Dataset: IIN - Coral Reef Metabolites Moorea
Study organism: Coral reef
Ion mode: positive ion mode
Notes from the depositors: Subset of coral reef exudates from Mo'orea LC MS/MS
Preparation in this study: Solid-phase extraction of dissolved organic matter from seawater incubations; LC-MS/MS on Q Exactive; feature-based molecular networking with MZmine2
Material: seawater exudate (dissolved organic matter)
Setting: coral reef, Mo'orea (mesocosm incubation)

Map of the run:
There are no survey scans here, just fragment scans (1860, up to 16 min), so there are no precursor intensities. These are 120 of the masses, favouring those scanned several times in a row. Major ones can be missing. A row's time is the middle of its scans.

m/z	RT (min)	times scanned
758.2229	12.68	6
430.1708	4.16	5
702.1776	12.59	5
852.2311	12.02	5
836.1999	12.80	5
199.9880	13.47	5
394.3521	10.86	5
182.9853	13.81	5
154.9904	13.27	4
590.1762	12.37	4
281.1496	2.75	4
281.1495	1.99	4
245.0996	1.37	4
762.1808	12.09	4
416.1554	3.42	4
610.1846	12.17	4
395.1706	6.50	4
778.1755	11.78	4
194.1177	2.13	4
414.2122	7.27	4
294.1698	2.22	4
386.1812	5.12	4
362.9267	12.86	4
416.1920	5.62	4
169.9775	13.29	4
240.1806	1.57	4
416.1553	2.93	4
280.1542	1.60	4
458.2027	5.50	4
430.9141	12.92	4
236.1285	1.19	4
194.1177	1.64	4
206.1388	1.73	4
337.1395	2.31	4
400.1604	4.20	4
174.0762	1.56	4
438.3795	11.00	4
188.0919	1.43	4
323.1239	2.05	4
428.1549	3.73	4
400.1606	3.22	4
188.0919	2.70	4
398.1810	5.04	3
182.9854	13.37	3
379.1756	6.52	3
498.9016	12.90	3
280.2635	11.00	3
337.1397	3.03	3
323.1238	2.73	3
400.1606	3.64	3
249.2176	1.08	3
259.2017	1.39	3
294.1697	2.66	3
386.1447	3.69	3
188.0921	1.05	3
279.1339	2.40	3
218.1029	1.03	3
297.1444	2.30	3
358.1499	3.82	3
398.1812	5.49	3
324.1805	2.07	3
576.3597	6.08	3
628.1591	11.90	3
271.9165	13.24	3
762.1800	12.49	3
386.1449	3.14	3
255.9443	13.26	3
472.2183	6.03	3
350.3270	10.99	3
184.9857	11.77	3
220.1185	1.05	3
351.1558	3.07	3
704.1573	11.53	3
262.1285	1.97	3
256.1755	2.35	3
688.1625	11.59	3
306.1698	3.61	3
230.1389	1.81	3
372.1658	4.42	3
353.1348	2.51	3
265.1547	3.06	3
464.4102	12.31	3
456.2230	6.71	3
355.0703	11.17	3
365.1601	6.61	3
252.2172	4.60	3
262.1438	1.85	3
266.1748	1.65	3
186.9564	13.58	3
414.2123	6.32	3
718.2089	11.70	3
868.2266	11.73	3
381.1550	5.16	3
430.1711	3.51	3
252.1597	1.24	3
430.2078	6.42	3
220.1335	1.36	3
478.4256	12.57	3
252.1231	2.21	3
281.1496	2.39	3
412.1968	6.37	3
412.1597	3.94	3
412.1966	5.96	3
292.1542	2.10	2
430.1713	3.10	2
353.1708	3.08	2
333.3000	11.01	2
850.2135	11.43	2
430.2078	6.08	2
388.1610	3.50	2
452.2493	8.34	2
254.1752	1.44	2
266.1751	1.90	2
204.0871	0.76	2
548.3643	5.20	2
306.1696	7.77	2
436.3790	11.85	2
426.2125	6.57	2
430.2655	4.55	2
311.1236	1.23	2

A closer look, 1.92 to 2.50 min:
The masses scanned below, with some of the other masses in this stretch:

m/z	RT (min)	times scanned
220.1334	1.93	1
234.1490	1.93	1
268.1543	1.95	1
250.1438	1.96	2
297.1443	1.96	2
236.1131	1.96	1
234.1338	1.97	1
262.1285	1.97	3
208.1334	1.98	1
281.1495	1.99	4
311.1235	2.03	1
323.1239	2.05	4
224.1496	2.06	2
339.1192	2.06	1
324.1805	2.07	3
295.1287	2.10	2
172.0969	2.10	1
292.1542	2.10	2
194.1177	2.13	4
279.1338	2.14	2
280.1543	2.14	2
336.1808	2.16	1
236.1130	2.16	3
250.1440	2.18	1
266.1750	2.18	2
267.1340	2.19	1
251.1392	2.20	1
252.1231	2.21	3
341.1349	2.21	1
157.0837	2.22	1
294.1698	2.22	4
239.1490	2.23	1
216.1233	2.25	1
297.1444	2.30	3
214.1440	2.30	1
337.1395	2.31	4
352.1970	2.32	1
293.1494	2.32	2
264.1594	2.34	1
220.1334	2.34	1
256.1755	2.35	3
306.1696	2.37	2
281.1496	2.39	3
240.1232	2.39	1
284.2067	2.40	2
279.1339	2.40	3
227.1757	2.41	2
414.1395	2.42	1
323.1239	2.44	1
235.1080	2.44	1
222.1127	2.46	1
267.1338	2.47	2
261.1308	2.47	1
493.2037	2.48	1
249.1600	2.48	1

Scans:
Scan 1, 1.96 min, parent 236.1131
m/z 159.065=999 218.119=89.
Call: [M+NH4]+ of C9H14O6, probably triacetin, CC(=O)OCC(COC(C)=O)OC(C)=O.
Structure candidates for C9H14O6 [M+NH4]+, most likely first:
  triacetin, CC(=O)OCC(COC(C)=O)OC(C)=O 81%
  1,1-diacetyloxypropan-2-yl acetate, CC(=O)OC(C)C(OC(C)=O)OC(C)=O 4%
  other 15%
Peaks:
  159.065: C7H11O4+ (C2H7NO2 lost)

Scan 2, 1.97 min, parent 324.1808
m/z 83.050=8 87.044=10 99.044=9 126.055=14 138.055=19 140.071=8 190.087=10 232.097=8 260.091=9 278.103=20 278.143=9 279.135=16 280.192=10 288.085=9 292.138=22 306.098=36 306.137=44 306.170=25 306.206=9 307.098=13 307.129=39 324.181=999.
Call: Losses from the precursor: H2O to 306.170, CO2 to 280.192. Small ions: 140.071 C7H10NO2+, 138.055 C7H8NO2+, 126.055 C6H8NO2+, 99.044 C5H7O2+, 87.044 C4H7O2+, 83.050 C5H7O+. Formula: undetermined. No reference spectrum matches.

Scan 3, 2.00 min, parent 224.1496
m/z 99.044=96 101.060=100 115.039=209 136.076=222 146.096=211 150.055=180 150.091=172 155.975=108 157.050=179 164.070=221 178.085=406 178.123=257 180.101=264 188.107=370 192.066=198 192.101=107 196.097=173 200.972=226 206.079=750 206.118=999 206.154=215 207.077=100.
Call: Best ion formula, uncertain: C9H22NO5+. This ion alone may not settle the call.

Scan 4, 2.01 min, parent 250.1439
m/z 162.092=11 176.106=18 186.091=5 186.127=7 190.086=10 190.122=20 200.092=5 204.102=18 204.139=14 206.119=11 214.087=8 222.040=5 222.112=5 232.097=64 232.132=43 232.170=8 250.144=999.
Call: Composition C14H20NO3+; not identified further.

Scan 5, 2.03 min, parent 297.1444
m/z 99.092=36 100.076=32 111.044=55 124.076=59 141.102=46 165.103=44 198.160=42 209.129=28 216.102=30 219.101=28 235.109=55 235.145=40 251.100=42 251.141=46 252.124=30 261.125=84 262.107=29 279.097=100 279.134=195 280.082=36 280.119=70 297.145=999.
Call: Best ion formula, uncertain: C14H21N2O5+.
Peaks:
  297.145: precursor
  280.119: C14H18NO5+ (NH3 lost)
  279.134: C14H19N2O4+ (H2O lost)
  262.107: C14H16NO4+ (H2O + NH3 lost)
  261.125: C14H17N2O3+ (2 H2O lost)
  235.145: C13H19N2O2+ (CH2O3 lost)
  219.101: C13H15O3+ (CH6N2O2 lost)
  216.102: C13H14NO2+
  209.129: C11H17N2O2+ (C3H4O3 lost)
  165.103: C9H13N2O+
  141.102: C7H13N2O+
  124.076: C7H10NO+
  111.044: C6H7O2+
  100.076: C5H10NO+
  99.092: C5H11N2+

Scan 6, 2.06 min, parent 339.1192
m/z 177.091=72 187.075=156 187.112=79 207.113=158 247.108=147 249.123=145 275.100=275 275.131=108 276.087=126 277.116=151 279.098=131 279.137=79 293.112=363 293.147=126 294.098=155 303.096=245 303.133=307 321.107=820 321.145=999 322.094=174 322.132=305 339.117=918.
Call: Composition C15H19N2O7+; not identified further.

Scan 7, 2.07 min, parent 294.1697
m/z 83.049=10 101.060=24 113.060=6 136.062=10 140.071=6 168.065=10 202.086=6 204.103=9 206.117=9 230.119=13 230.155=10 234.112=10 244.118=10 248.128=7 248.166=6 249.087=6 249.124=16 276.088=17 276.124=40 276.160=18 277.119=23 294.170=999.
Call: Best ion formula, uncertain: C16H24NO4+. This scan alone may not settle the call.

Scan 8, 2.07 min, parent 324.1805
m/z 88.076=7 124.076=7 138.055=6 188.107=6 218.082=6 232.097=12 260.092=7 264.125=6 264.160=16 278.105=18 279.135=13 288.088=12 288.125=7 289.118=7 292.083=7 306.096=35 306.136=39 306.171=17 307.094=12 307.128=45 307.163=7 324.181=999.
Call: Best ion formula, uncertain: C17H26NO5+. This ion alone may not settle the call.

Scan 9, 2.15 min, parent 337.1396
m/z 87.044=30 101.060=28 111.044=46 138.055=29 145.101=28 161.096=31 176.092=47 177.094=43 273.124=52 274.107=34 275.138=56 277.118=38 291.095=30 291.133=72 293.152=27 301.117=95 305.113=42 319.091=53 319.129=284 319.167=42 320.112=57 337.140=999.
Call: Likely formula C16H20N2O6 ([M+H]+, ion C16H21N2O6+).
Peaks:
  337.140: precursor
  320.112: C16H18NO6+ (NH3 lost)
  319.129: C16H19N2O5+ (H2O lost)
  305.113: C15H17N2O5+ (CH4O lost)
  277.118: C14H17N2O4+ (C2H4O2 lost)
  274.107: C15H16NO4+ (CH5NO2 lost)
  273.124: C15H17N2O3+ (CH2O2 + H2O lost)
  176.092: C7H14NO4+
  161.096: C11H13O+
  145.101: C11H13+
  138.055: C7H8NO2+
  111.044: C6H7O2+
  101.060: C5H9O2+
  87.044: C4H7O2+

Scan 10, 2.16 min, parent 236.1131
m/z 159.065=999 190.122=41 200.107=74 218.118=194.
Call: [M+NH4]+ of C9H14O6, probably triacetin, CC(=O)OCC(COC(C)=O)OC(C)=O.
Structure candidates for C9H14O6 [M+NH4]+, most likely first:
  triacetin, CC(=O)OCC(COC(C)=O)OC(C)=O 82%
  1,1-diacetyloxypropan-2-yl acetate, CC(=O)OC(C)C(OC(C)=O)OC(C)=O 4%
  other 14%
Peaks:
  159.065: C7H11O4+ (C2H7NO2 lost)

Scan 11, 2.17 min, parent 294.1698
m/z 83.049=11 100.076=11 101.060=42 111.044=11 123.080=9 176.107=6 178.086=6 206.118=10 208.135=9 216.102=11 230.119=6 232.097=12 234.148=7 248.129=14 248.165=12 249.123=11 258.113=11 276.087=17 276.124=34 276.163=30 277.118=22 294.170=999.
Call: Best ion formula, uncertain: C16H24NO4+. This scan alone may not settle the call.
Peaks:
  294.170: precursor
  248.165: C15H22NO2+ (CH2O2 lost)
  248.129: C14H18NO3+ (C2H6O lost)
  232.097: C13H14NO3+
  216.102: C13H14NO2+
  206.118: C12H16NO2+ (C4H8O2 lost)
  178.086: C10H12NO2+
  176.107: C11H14NO+
  123.080: C8H11O+
  111.044: C6H7O2+
  101.060: C5H9O2+
  100.076: C5H10NO+
  83.049: C5H7O+

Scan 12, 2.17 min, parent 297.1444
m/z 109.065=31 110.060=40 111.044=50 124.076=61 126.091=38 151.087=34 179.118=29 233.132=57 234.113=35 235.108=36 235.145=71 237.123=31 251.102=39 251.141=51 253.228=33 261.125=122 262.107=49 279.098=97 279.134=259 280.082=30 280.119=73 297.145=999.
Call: Best ion formula, uncertain: C14H21N2O5+.
Peaks:
  297.145: precursor
  280.119: C14H18NO5+ (NH3 lost)
  279.134: C14H19N2O4+ (H2O lost)
  262.107: C14H16NO4+ (H2O + NH3 lost)
  261.125: C14H17N2O3+ (2 H2O lost)
  251.102: C12H15N2O4+ (C2H6O lost)
  237.123: C12H17N2O3+ (C2H4O2 lost)
  235.145: C13H19N2O2+ (CH2O3 lost)
  235.108: C12H15N2O3+ (C2H6O2 lost)
  234.113: C13H16NO3+ (CH5NO2 lost)
  179.118: C10H15N2O+
  151.087: C8H11N2O+
  126.091: C7H12NO+
  124.076: C7H10NO+
  111.044: C6H7O2+
  110.060: C6H8NO+
  109.065: C7H9O+

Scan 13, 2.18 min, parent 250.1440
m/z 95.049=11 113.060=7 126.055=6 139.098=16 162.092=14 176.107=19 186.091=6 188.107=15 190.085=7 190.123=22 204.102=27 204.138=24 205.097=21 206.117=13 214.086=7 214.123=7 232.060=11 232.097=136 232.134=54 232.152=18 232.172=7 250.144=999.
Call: Composition C14H20NO3+; not identified further.

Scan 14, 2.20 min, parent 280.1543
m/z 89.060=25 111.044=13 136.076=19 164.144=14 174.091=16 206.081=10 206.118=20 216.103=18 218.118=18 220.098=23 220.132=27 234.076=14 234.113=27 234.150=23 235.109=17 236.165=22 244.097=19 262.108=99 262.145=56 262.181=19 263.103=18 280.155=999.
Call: Best ion formula, uncertain: C15H22NO4+.
Peaks:
  280.155: precursor
  262.145: C15H20NO3+ (H2O lost)
  236.165: C14H22NO2+ (CO2 lost)
  234.150: C14H20NO2+ (CH2O2 lost)
  234.113: C13H16NO3+ (C2H6O lost)
  218.118: C13H16NO2+ (C2H6O2 lost)
  216.103: C13H14NO2+
  206.118: C12H16NO2+ (C3H6O2 lost)
  206.081: C11H12NO3+ (C4H10O lost)
  174.091: C11H12NO+
  164.144: C11H18N+
  136.076: C8H10NO+
  111.044: C6H7O2+

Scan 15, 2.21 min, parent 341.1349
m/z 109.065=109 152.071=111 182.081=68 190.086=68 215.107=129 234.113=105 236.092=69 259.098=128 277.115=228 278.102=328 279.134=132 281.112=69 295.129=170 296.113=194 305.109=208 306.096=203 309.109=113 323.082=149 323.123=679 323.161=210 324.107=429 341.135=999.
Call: Composition C15H21N2O7+; not identified further.
Peaks:
  341.135: precursor
  324.107: C15H18NO7+ (NH3 lost)
  309.109: C14H17N2O6+ (CH4O lost)
  306.096: C15H16NO6+ (H2O + NH3 lost)
  296.113: C14H18NO6+ (CH3NO lost)
  295.129: C14H19N2O5+ (CH2O2 lost)
  279.134: C14H19N2O4+ (CH2O3 lost)
  278.102: C14H16NO5+ (CH5NO2 lost)
  236.092: C12H14NO4+
  234.113: C13H16NO3+
  215.107: C14H15O2+
  190.086: C11H12NO2+
  182.081: C9H12NO3+
  152.071: C8H10NO2+
  109.065: C7H9O+

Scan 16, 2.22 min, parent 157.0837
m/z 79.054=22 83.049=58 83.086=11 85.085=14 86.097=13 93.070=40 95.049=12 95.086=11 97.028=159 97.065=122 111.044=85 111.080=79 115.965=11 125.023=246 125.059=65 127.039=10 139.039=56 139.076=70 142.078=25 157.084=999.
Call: Small ions: 111.044 C6H7O2+, 97.028 C5H5O2+, 83.049 C5H7O+. Formula: undetermined. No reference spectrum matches.

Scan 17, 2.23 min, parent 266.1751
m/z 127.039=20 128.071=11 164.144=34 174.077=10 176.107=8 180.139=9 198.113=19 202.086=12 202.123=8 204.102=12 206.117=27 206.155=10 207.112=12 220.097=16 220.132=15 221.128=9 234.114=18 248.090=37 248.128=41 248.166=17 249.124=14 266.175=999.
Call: Composition C15H24NO3+; not identified further. This scan alone may not settle the call.

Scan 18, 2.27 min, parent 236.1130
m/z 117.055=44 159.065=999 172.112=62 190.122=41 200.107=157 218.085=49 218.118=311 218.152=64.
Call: [M+NH4]+ of C9H14O6, probably triacetin, CC(=O)OCC(COC(C)=O)OC(C)=O.
Structure candidates for C9H14O6 [M+NH4]+, most likely first:
  triacetin, CC(=O)OCC(COC(C)=O)OC(C)=O 81%
  1,1-diacetyloxypropan-2-yl acetate, CC(=O)OC(C)C(OC(C)=O)OC(C)=O 4%
  other 15%
Peaks:
  159.065: C7H11O4+ (C2H7NO2 lost)
  117.055: C5H9O3+

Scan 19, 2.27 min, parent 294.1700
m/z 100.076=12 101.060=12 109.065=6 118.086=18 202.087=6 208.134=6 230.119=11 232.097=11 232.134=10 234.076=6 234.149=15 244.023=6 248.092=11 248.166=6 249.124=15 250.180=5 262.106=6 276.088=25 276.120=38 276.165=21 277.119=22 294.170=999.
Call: Best ion formula, uncertain: C16H24NO4+.

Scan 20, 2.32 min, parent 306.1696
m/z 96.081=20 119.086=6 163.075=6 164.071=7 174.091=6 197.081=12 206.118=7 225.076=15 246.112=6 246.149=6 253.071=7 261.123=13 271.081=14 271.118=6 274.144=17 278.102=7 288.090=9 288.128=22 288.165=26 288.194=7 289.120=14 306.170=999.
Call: Best ion formula, uncertain: C17H24NO4+. This scan alone may not settle the call.

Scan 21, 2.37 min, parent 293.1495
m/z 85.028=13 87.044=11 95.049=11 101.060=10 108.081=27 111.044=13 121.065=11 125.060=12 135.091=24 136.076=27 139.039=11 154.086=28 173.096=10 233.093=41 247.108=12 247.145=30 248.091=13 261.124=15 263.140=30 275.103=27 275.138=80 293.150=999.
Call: Best ion formula, uncertain: C15H21N2O4+.
Structure candidates for C15H20N2O4 [M+H]+, most likely first:
  Epiderstatin, CC1CC(C)C(O)=NC1=CC(=O)CC1CC(=O)N=C(O)C1 14%
  other 86%
Peaks:
  293.150: precursor
  275.138: C15H19N2O3+ (H2O lost)
  263.140: C14H19N2O3+ (CH2O lost)
  261.124: C14H17N2O3+ (CH4O lost)
  248.091: C13H14NO4+ (C2H7N lost)
  247.108: C13H15N2O3+ (C2H6O lost)
  173.096: C12H13O+
  154.086: C8H12NO2+
  139.039: C7H7O3+
  136.076: C8H10NO+
  135.091: C8H11N2+
  125.060: C7H9O2+
  121.065: C8H9O+
  111.044: C6H7O2+
  108.081: C7H10N+
  101.060: C5H9O2+
  95.049: C6H7O+
  87.044: C4H7O2+
  85.028: C4H5O2+

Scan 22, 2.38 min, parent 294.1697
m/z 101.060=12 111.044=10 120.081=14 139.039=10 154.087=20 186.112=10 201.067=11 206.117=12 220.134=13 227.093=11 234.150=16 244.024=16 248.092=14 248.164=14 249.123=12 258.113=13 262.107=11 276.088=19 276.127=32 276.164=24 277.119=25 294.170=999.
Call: Best ion formula, uncertain: C16H24NO4+. This scan alone may not settle the call.
Peaks:
  294.170: precursor
  248.164: C15H22NO2+ (CH2O2 lost)
  234.150: C14H20NO2+ (C2H4O2 lost)
  220.134: C13H18NO2+ (C3H6O2 lost)
  206.117: C12H16NO2+ (C4H8O2 lost)
  186.112: C9H16NO3+
  154.087: C8H12NO2+
  139.039: C7H7O3+
  120.081: C8H10N+
  111.044: C6H7O2+
  101.060: C5H9O2+

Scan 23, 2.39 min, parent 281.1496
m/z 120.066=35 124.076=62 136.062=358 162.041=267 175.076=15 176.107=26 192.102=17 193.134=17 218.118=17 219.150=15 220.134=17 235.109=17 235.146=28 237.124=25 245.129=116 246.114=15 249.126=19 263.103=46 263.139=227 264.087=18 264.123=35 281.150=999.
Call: Best ion formula, uncertain: C14H21N2O4+.

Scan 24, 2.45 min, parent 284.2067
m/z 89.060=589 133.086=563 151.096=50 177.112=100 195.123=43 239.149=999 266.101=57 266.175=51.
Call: [M+NH4]+ of C12H26O6; best candidate, uncertain: 3,6,9,12,15-Pentaoxaheptadecan-1-ol, CCOCCOCCOCCOCCOCCO. Likely class: Organooxygen compounds.
Structure candidates for C12H26O6 [M+NH4]+, most likely first:
  3,6,9,12,15-Pentaoxaheptadecan-1-ol, CCOCCOCCOCCOCCOCCO 53%
  other 47%
Peaks:
  239.149: C10H23O6+ (C2H7N lost)
  195.123: C8H19O5+ (C4H11NO lost)
  151.096: C6H15O4+
  133.086: C6H13O3+
  89.060: C4H9O2+

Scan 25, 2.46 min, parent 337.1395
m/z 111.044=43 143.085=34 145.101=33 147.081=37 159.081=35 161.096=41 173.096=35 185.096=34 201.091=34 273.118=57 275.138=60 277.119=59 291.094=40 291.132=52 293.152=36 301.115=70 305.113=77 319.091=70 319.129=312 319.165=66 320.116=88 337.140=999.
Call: Likely formula C16H20N2O6 ([M+H]+, ion C16H21N2O6+).
Peaks:
  337.140: precursor
  319.129: C16H19N2O5+ (H2O lost)
  305.113: C15H17N2O5+ (CH4O lost)
  277.119: C14H17N2O4+ (C2H4O2 lost)
  275.138: C15H19N2O3+ (CH2O3 lost)
  201.091: C13H13O2+
  185.096: C13H13O+
  173.096: C12H13O+
  161.096: C11H13O+
  159.081: C11H11O+
  147.081: C10H11O+
  145.101: C11H13+
  143.085: C11H11+
  111.044: C6H7O2+

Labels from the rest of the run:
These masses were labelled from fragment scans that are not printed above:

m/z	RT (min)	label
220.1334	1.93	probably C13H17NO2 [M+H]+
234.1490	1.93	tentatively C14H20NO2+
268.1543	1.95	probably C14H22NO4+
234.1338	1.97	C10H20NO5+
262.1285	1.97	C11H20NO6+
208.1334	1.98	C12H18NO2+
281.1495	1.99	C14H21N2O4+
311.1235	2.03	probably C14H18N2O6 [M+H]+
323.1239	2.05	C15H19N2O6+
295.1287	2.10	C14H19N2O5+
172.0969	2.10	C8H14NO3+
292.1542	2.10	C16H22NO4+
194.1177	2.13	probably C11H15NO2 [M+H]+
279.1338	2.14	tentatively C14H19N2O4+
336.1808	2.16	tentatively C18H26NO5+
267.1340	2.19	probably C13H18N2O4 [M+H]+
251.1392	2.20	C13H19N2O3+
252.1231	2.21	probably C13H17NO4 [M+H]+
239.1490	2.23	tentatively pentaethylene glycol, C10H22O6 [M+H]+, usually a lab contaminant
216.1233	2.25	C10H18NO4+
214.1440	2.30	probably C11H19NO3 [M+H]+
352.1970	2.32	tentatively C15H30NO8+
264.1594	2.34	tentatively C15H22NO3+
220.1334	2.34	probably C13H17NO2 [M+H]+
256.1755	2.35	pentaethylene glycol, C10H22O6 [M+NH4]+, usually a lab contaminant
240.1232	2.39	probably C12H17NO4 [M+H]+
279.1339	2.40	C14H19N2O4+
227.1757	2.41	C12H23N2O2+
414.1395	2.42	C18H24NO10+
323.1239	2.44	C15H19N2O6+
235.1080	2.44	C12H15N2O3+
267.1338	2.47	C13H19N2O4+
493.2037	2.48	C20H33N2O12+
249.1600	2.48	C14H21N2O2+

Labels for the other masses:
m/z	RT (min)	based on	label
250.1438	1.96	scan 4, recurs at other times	probably C14H20NO3+ (perhaps background, or a peak's tail)
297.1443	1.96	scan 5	tentatively C14H21N2O5+
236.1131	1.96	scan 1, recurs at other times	likely triacetin, C9H14O6 [M+NH4]+ (perhaps background, or a peak's tail)
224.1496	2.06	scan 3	tentatively C9H22NO5+
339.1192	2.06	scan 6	probably C15H19N2O7+
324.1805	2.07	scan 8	tentatively C17H26NO5+
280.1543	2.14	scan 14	tentatively C15H22NO4+
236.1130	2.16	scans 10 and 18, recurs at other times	likely triacetin, C9H14O6 [M+NH4]+ (perhaps background, or a peak's tail)
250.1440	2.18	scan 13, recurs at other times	probably C14H20NO3+ (perhaps background, or a peak's tail)
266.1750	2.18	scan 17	probably C15H24NO3+
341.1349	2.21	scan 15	C15H21N2O7+
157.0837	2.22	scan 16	unassigned
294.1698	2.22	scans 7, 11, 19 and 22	tentatively C16H24NO4+
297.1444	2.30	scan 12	tentatively C14H21N2O5+
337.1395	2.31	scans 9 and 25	probably C16H20N2O6 [M+H]+
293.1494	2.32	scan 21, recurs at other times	tentatively C15H21N2O4+ (perhaps background, or a peak's tail)
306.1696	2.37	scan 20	tentatively C17H24NO4+
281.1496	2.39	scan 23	tentatively C14H21N2O4+
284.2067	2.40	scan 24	tentatively 3,6,9,12,15-Pentaoxaheptadecan-1-ol, C12H26O6 [M+NH4]+, usually a lab contaminant
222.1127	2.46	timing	probably [M+H-H2O]+ of the molecule that gives 240.1232 (C12H17NO4)
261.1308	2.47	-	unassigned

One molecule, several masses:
- At 2.39 min, 2 masses probably come from one molecule, C12H17NO4: 240.1232 [M+H]+ and 222.1127 [M+H-H2O]+.